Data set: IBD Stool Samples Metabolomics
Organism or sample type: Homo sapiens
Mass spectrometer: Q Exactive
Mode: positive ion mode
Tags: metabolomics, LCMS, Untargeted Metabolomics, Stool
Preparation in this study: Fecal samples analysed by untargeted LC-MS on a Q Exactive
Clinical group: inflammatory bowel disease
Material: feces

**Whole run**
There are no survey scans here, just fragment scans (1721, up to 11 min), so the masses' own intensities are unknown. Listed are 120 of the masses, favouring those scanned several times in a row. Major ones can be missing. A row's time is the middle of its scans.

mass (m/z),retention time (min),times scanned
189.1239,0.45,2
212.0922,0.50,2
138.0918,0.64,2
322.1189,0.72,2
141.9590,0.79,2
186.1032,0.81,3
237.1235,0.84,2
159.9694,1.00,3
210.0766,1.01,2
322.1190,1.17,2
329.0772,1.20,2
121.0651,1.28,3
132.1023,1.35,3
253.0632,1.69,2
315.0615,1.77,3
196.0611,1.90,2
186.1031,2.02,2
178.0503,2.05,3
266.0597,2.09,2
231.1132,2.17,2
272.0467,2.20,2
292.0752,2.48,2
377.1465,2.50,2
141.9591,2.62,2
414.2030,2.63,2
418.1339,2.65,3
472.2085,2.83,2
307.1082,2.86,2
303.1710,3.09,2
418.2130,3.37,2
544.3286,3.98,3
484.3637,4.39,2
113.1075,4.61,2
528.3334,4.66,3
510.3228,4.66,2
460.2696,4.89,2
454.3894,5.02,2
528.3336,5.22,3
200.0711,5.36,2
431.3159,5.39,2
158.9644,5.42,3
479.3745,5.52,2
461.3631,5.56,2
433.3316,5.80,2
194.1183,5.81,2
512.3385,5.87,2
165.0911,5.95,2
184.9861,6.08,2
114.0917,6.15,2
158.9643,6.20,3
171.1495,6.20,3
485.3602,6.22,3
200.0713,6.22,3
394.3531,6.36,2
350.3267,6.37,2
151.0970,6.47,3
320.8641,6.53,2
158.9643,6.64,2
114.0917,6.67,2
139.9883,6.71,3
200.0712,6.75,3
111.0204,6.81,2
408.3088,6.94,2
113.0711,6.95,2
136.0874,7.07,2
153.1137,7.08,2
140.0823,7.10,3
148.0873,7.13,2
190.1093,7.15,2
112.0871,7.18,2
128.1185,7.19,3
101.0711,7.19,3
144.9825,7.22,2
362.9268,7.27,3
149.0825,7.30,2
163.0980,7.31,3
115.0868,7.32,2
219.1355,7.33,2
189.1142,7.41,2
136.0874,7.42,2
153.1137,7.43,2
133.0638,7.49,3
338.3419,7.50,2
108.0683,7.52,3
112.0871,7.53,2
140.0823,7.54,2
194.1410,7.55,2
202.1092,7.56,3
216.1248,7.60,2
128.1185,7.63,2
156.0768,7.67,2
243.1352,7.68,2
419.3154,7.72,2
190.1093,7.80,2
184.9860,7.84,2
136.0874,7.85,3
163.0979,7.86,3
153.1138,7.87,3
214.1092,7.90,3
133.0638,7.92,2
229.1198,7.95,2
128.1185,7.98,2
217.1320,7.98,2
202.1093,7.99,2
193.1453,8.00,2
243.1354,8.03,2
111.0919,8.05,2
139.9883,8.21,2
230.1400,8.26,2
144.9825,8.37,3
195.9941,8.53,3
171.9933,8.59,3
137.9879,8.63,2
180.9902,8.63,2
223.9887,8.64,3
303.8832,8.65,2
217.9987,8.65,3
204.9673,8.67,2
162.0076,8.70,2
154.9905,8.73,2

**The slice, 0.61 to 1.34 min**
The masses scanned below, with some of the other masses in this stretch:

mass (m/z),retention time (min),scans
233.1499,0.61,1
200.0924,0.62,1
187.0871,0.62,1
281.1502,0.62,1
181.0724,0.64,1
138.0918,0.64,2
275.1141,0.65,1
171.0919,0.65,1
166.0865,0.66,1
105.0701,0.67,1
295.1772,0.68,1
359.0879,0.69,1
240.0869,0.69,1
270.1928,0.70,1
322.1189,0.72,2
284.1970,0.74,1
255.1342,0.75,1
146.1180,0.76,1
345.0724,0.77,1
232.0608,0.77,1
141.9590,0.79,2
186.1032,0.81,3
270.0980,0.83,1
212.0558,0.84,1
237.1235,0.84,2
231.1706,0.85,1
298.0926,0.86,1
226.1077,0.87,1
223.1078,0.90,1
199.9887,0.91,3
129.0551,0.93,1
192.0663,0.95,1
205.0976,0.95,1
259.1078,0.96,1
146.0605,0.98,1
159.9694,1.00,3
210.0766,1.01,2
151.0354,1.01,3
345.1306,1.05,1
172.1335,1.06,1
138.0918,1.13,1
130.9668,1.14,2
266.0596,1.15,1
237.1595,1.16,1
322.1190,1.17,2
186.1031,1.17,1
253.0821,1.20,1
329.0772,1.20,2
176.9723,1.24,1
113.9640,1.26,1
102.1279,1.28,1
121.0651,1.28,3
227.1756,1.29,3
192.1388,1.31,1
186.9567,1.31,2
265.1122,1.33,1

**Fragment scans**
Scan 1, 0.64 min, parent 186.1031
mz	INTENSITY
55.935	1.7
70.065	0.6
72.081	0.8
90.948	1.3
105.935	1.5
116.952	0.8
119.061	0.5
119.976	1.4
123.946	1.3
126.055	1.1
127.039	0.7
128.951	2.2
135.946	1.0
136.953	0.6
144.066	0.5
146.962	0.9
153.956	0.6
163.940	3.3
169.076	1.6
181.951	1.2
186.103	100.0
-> Mass differences fit NH3 to 169.076. By mass alone: 119.061 C7H7N2+, 72.081 C4H10N+, 70.065 C4H8N+. No confident formula. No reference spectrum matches.

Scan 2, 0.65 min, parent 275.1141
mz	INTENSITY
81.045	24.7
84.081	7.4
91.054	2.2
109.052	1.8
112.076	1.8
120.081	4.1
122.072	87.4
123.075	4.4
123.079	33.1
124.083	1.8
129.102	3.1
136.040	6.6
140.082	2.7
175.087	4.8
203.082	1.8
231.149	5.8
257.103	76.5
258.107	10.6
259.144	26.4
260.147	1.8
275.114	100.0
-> C13H15N4O3+; most likely C13H14N4O3 as [M+H]+. No structure assigned. Estimated probability 0.78. Class: Benzene and substituted derivatives.
Peak assignments:
  m/z 275.114 C13H15N4O3+ precursor
  m/z 257.103 C13H13N4O2+
  m/z 175.087 C10H11N2O+
  m/z 136.040 C7H6NO2+
  m/z 123.079 C6H9N3+•
  m/z 122.072 C6H8N3+
  m/z 120.081 C8H10N+
  m/z 84.081 C5H10N+
  m/z 81.045 C4H5N2+
Candidates for C13H14N4O3 [M+H]+, with the chance of each:
  Cc1ncc(CNc2cc(C(=O)O)ccc2O)c(N)n1 (in silico): 10%
  something else: 90%

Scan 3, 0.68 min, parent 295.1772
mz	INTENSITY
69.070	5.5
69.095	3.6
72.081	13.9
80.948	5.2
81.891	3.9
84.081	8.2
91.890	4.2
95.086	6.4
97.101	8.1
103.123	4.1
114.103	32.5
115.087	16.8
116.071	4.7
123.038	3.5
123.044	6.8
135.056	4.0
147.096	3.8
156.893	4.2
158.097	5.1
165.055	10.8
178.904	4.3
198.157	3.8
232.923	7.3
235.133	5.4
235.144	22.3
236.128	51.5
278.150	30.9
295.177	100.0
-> C14H23N4O3+; most likely C14H22N4O3 as [M+H]+. No structure assigned. Estimated probability 0.82.
Peak assignments:
  m/z 295.177 C14H23N4O3+ precursor
  m/z 278.150 C14H20N3O3+
  m/z 236.128 C13H18NO3+
  m/z 235.144 C13H19N2O2+
  m/z 165.055 C9H9O3+
  m/z 158.097 C11H12N+
  m/z 135.056 C7H7N2O+
  m/z 123.044 C7H7O2+
  m/z 116.071 C5H10NO2+
  m/z 115.087 C5H11N2O+
  m/z 114.103 C5H12N3+
  m/z 103.123 C5H15N2+
  m/z 97.101 C7H13+
  m/z 95.086 C7H11+
  m/z 84.081 C5H10N+
  m/z 72.081 C4H10N+
  m/z 69.070 C5H9+
Candidates for C14H22N4O3 [M+H]+, with the chance of each:
  N=C(N)NCCCCNC(=O)CCc1cc(O)cc(O)c1 (in silico): 17%
  something else: 83%

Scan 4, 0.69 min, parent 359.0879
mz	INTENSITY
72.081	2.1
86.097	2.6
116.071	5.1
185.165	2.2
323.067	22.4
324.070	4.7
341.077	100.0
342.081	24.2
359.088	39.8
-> Ion C17H15N2O7+; neutral C17H14N2O7, RDBE 12; structure open.
Peak assignments:
  m/z 359.088 C17H15N2O7+ precursor
  m/z 341.077 C17H13N2O6+
  m/z 323.067 C17H11N2O5+

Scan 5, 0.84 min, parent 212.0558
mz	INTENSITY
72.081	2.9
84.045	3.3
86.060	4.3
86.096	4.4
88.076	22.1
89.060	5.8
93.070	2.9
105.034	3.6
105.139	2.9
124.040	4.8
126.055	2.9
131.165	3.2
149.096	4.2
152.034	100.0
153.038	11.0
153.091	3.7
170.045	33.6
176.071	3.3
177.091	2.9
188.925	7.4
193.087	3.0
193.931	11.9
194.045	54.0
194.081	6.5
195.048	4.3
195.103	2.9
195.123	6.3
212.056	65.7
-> C9H10NO5+; most likely C9H9NO5 as [M+H]+. No structure assigned. Estimated probability 0.98.
Peak assignments:
  m/z 212.056 C9H10NO5+ precursor
  m/z 194.045 C9H8NO4+
  m/z 170.045 C7H8NO4+
  m/z 152.034 C7H6NO3+
  m/z 124.040 C6H6NO2+

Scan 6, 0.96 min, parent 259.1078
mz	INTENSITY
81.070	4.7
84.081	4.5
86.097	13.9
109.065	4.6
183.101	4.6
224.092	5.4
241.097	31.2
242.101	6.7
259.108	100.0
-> C14H15N2O3+; most likely C14H14N2O3 as [M+H]+. No structure assigned. Estimated probability 0.71.
Peak assignments:
  m/z 259.108 C14H15N2O3+ precursor
  m/z 241.097 C14H13N2O2+
  m/z 109.065 C7H9O+
  m/z 84.081 C5H10N+
  m/z 81.070 C6H9+

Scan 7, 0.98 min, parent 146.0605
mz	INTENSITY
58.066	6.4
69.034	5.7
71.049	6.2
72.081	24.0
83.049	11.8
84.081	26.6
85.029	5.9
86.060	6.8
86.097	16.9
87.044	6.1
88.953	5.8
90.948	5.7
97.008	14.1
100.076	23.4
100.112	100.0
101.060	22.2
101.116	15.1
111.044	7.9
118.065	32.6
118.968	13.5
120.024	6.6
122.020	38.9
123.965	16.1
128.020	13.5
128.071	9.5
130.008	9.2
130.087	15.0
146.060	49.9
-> Composition C9H8NO+; not identified further. A better scan would help confirm this. Some main peaks are unassigned, so the spectrum may be mixed.

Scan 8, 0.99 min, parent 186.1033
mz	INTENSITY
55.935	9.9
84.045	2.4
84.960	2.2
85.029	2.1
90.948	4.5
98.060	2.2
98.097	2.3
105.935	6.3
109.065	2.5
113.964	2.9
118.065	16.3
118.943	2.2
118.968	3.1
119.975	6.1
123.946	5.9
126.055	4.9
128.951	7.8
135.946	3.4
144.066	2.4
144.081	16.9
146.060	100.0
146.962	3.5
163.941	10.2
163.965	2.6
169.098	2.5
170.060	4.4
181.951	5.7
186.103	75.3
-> By mass alone: 144.081 C10H10N+, 118.065 C8H8N+. No confident formula. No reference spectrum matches.

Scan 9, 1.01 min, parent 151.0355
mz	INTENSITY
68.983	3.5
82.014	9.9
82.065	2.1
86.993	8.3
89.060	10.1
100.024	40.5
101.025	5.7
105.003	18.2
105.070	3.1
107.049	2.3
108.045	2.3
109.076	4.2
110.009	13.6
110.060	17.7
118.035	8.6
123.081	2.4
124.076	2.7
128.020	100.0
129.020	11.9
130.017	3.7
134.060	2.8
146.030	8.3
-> Probably not a sample metabolite as such: magnesium adduct ion, MgC5H7N2O2+. Estimated probability 0.79.

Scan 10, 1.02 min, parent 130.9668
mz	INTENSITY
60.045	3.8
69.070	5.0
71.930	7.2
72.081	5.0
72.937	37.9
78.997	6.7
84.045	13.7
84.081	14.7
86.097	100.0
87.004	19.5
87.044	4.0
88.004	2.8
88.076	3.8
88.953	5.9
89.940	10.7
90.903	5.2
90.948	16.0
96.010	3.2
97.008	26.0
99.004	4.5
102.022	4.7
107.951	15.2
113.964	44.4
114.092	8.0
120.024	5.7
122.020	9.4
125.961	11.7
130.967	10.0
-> Probably not a sample metabolite as such: iron adduct ion, FeC2H5NO2+. Estimated probability 0.97.

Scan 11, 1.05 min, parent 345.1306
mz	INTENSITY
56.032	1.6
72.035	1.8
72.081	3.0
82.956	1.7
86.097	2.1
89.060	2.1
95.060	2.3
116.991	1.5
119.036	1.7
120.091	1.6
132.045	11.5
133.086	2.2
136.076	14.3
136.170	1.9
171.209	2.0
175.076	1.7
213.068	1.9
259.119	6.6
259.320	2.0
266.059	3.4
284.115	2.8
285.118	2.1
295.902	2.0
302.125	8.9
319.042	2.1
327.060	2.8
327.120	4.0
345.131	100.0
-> Mass differences fit H2O to 327.120, HNCO to 302.125. By mass alone: 136.076 C8H10NO+, 133.086 C6H13O3+, 119.036 C5H3N4+, 95.060 C5H7N2+, 89.060 C4H9O2+, 86.097 C5H12N+, 72.081 C4H10N+. Ranked ion formulas (unconfirmed): C15H25N2O3S2+, score 0.31; C15H17N6O4+, score 0.16. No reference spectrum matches.

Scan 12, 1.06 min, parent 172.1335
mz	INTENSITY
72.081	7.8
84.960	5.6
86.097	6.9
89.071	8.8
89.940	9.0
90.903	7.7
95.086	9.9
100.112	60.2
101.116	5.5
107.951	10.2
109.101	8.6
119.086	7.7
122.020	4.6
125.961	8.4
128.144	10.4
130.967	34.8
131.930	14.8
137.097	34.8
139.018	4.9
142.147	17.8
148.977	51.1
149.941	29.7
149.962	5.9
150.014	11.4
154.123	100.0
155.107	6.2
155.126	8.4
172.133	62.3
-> [M+H]+ of C9H17NO2; probably gabapentin, NCC1(CC(=O)O)CCCCC1 or a near isomer. Estimated probability 0.80.
Peak assignments:
  m/z 172.133 C9H18NO2+ precursor
  m/z 155.107 C9H15O2+
  m/z 154.123 C9H16NO+
  m/z 137.097 C9H13O+
  m/z 128.144 C8H18N+
  m/z 119.086 C9H11+
  m/z 109.101 C8H13+
  m/z 100.112 C6H14N+
  m/z 95.086 C7H11+
  m/z 86.097 C5H12N+
  m/z 72.081 C4H10N+
Candidates for C9H17NO2 [M+H]+, with the chance of each:
  gabapentin, NCC1(CC(=O)O)CCCCC1: 40%
  something else: 60%

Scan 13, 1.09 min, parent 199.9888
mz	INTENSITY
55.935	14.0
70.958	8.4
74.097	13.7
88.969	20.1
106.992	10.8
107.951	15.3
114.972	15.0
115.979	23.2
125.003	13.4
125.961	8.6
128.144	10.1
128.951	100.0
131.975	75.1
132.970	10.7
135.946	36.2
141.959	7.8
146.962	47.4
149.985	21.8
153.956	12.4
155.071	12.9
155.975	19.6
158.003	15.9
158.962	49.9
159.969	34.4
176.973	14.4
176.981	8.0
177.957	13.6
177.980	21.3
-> Likely inorganic or metal-containing ion. Estimated probability 0.80.

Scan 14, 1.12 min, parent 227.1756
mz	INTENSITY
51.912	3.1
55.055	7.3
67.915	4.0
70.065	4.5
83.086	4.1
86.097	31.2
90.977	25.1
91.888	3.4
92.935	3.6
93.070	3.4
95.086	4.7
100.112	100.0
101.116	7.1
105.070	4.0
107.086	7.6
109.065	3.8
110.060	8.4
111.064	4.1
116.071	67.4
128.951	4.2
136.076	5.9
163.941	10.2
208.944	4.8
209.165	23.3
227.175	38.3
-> Composition C12H23N2O2+; not identified further. A better scan would help confirm this. Estimated probability 0.92.
Peak assignments:
  m/z 227.175 C12H23N2O2+ precursor
  m/z 209.165 C12H21N2O+
  m/z 116.071 C5H10NO2+
  m/z 110.060 C6H8NO+
  m/z 107.086 C8H11+
  m/z 100.112 C6H14N+
  m/z 95.086 C7H11+
  m/z 86.097 C5H12N+
  m/z 83.086 C6H11+
  m/z 70.065 C4H8N+
  m/z 55.055 C4H7+

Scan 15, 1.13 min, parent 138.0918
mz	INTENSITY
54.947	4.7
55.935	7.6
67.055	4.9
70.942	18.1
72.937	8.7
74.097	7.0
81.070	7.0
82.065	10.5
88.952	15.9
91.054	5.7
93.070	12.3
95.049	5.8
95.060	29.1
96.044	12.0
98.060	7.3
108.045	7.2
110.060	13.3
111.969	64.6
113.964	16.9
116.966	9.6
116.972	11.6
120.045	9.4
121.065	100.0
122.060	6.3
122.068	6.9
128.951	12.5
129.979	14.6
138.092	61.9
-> Composition C8H12NO+; not identified further. A better scan would help confirm this.

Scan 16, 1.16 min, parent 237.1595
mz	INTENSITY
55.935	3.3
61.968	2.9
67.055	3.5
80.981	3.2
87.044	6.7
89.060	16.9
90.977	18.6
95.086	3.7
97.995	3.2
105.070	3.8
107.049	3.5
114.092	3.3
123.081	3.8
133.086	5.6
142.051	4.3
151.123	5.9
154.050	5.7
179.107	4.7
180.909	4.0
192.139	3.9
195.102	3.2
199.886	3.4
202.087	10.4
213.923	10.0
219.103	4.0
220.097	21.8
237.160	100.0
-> Ion formula probably C13H21N2O2+. A better scan would help confirm this.

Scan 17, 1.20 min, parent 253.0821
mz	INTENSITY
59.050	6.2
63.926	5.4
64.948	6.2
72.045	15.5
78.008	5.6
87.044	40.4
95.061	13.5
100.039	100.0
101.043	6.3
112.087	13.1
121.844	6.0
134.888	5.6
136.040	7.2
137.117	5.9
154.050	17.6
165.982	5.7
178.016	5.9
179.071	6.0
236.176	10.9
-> C11H13N2O5+; most likely C11H12N2O5 as [M+H]+. No structure assigned. Estimated probability 0.95.
Peak assignments:
  m/z 179.071 C10H11O3+
  m/z 154.050 C7H8NO3+
  m/z 136.040 C7H6NO2+
  m/z 100.039 C4H6NO2+
  m/z 95.061 C5H7N2+
  m/z 87.044 C4H7O2+
  m/z 72.045 C3H6NO+
  m/z 59.050 C3H7O+
Candidates for C11H12N2O5 [M+H]+, with the chance of each:
  5-[(2-acetamidoacetyl)amino]-2-hydroxybenzoic acid, CC(=O)NCC(=O)Nc1ccc(O)c(C(=O)O)c1: 25%
  2-[(2-acetamidoacetyl)amino]-5-hydroxybenzoic acid, CC(=O)NCC(=O)Nc1ccc(O)cc1C(=O)O: 4%
  something else: 71%

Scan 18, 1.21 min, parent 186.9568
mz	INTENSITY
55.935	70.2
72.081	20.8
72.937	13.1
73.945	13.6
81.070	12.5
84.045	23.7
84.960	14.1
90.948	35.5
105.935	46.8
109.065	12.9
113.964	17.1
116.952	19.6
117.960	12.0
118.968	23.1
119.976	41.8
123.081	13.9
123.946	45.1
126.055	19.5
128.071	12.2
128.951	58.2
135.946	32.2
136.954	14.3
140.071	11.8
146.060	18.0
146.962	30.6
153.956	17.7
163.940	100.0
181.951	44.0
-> Likely inorganic or metal-containing ion. Estimated probability 0.80.

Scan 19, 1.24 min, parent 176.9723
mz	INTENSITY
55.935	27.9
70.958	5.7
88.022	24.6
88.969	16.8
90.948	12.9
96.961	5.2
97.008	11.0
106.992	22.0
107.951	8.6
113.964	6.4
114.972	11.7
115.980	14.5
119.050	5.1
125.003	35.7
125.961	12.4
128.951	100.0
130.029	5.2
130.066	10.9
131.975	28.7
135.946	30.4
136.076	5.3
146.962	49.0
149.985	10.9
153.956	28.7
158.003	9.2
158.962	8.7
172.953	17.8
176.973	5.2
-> Likely inorganic or metal-containing ion. Estimated probability 0.80.

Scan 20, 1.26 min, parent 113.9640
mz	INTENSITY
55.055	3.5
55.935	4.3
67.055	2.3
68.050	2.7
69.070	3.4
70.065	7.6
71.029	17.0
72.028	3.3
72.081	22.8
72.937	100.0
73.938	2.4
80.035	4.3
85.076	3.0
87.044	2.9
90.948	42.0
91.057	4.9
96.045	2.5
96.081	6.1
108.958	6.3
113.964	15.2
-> Probably not a sample metabolite as such: iron adduct ion, FeC2H4NO+. Estimated probability 0.97.

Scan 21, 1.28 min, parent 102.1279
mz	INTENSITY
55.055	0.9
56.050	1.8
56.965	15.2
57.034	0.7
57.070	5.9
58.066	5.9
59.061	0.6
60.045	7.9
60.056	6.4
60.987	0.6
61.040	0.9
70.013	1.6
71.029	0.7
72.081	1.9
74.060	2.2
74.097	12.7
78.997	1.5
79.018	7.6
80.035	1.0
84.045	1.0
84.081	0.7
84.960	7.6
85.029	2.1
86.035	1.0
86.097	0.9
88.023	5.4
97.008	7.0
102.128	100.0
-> Ion formula probably C6H16N+.

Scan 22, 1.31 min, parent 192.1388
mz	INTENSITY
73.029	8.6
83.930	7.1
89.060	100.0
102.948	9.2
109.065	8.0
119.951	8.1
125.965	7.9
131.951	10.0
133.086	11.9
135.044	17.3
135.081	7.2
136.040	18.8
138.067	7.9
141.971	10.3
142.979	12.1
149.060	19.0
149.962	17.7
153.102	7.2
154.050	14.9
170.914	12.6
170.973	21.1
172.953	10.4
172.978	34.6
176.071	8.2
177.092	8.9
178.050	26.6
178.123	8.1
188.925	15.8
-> Ion formula probably C12H18NO+. A better scan would help confirm this. Some main peaks are unassigned, so the spectrum may be mixed.

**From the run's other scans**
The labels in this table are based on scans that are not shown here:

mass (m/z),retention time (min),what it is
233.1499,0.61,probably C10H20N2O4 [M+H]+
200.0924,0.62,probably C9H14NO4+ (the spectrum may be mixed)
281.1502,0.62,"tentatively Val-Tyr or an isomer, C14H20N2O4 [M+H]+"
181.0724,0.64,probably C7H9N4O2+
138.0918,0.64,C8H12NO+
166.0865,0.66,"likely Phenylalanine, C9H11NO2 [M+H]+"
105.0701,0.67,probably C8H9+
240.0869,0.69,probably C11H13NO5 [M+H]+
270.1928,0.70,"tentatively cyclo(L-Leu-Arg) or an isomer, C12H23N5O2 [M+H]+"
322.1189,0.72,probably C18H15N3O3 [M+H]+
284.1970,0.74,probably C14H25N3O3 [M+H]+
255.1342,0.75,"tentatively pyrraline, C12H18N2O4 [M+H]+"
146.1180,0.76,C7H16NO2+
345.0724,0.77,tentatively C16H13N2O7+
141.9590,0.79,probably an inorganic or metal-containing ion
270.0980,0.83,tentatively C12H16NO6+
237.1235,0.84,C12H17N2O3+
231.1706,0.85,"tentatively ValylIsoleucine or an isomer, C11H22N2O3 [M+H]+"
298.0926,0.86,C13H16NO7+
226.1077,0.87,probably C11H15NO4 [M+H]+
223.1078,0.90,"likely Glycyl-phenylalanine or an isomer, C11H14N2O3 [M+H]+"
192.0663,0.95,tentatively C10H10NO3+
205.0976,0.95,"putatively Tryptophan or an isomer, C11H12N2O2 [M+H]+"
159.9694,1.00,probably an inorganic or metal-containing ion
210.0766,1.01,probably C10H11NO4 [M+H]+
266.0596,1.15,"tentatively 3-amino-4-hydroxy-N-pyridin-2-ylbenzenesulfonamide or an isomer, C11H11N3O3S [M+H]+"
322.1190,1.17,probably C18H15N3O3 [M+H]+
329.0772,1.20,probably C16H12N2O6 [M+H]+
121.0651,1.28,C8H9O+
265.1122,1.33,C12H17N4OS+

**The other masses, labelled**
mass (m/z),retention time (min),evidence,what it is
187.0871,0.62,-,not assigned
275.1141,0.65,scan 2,probably C13H14N4O3 [M+H]+
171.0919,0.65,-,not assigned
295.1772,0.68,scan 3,probably C14H22N4O3 [M+H]+
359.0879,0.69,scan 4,C17H15N2O7+
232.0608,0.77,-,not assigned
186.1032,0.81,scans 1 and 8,not assigned
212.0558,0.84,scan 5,probably C9H9NO5 [M+H]+
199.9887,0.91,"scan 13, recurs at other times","probably an inorganic or metal-containing ion (perhaps background, or a peak's tail)"
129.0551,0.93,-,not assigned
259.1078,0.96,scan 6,probably C14H14N2O3 [M+H]+
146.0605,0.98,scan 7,probably C9H8NO+ (the spectrum may be mixed)
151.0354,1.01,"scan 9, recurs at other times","probably a magnesium adduct ion (perhaps background, or a peak's tail)"
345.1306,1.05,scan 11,not assigned
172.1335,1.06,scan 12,"likely gabapentin or an isomer, C9H17NO2 [M+H]+"
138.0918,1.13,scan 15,probably C8H12NO+
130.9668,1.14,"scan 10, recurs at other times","probably an iron adduct ion (perhaps background, or a peak's tail)"
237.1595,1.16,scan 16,tentatively C13H21N2O2+
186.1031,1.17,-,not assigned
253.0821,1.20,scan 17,probably C11H12N2O5 [M+H]+
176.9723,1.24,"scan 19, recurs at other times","probably an inorganic or metal-containing ion (perhaps background, or a peak's tail)"
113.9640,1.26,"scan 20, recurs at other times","probably an iron adduct ion (perhaps background, or a peak's tail)"
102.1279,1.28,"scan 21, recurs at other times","tentatively C6H16N+ (perhaps background, or a peak's tail)"
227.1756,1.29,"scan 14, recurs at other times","probably C12H23N2O2+ (perhaps background, or a peak's tail)"
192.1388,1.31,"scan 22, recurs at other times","tentatively C12H18NO+ (the spectrum may be mixed) (perhaps background, or a peak's tail)"
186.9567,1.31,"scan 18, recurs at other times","probably an inorganic or metal-containing ion (perhaps background, or a peak's tail)"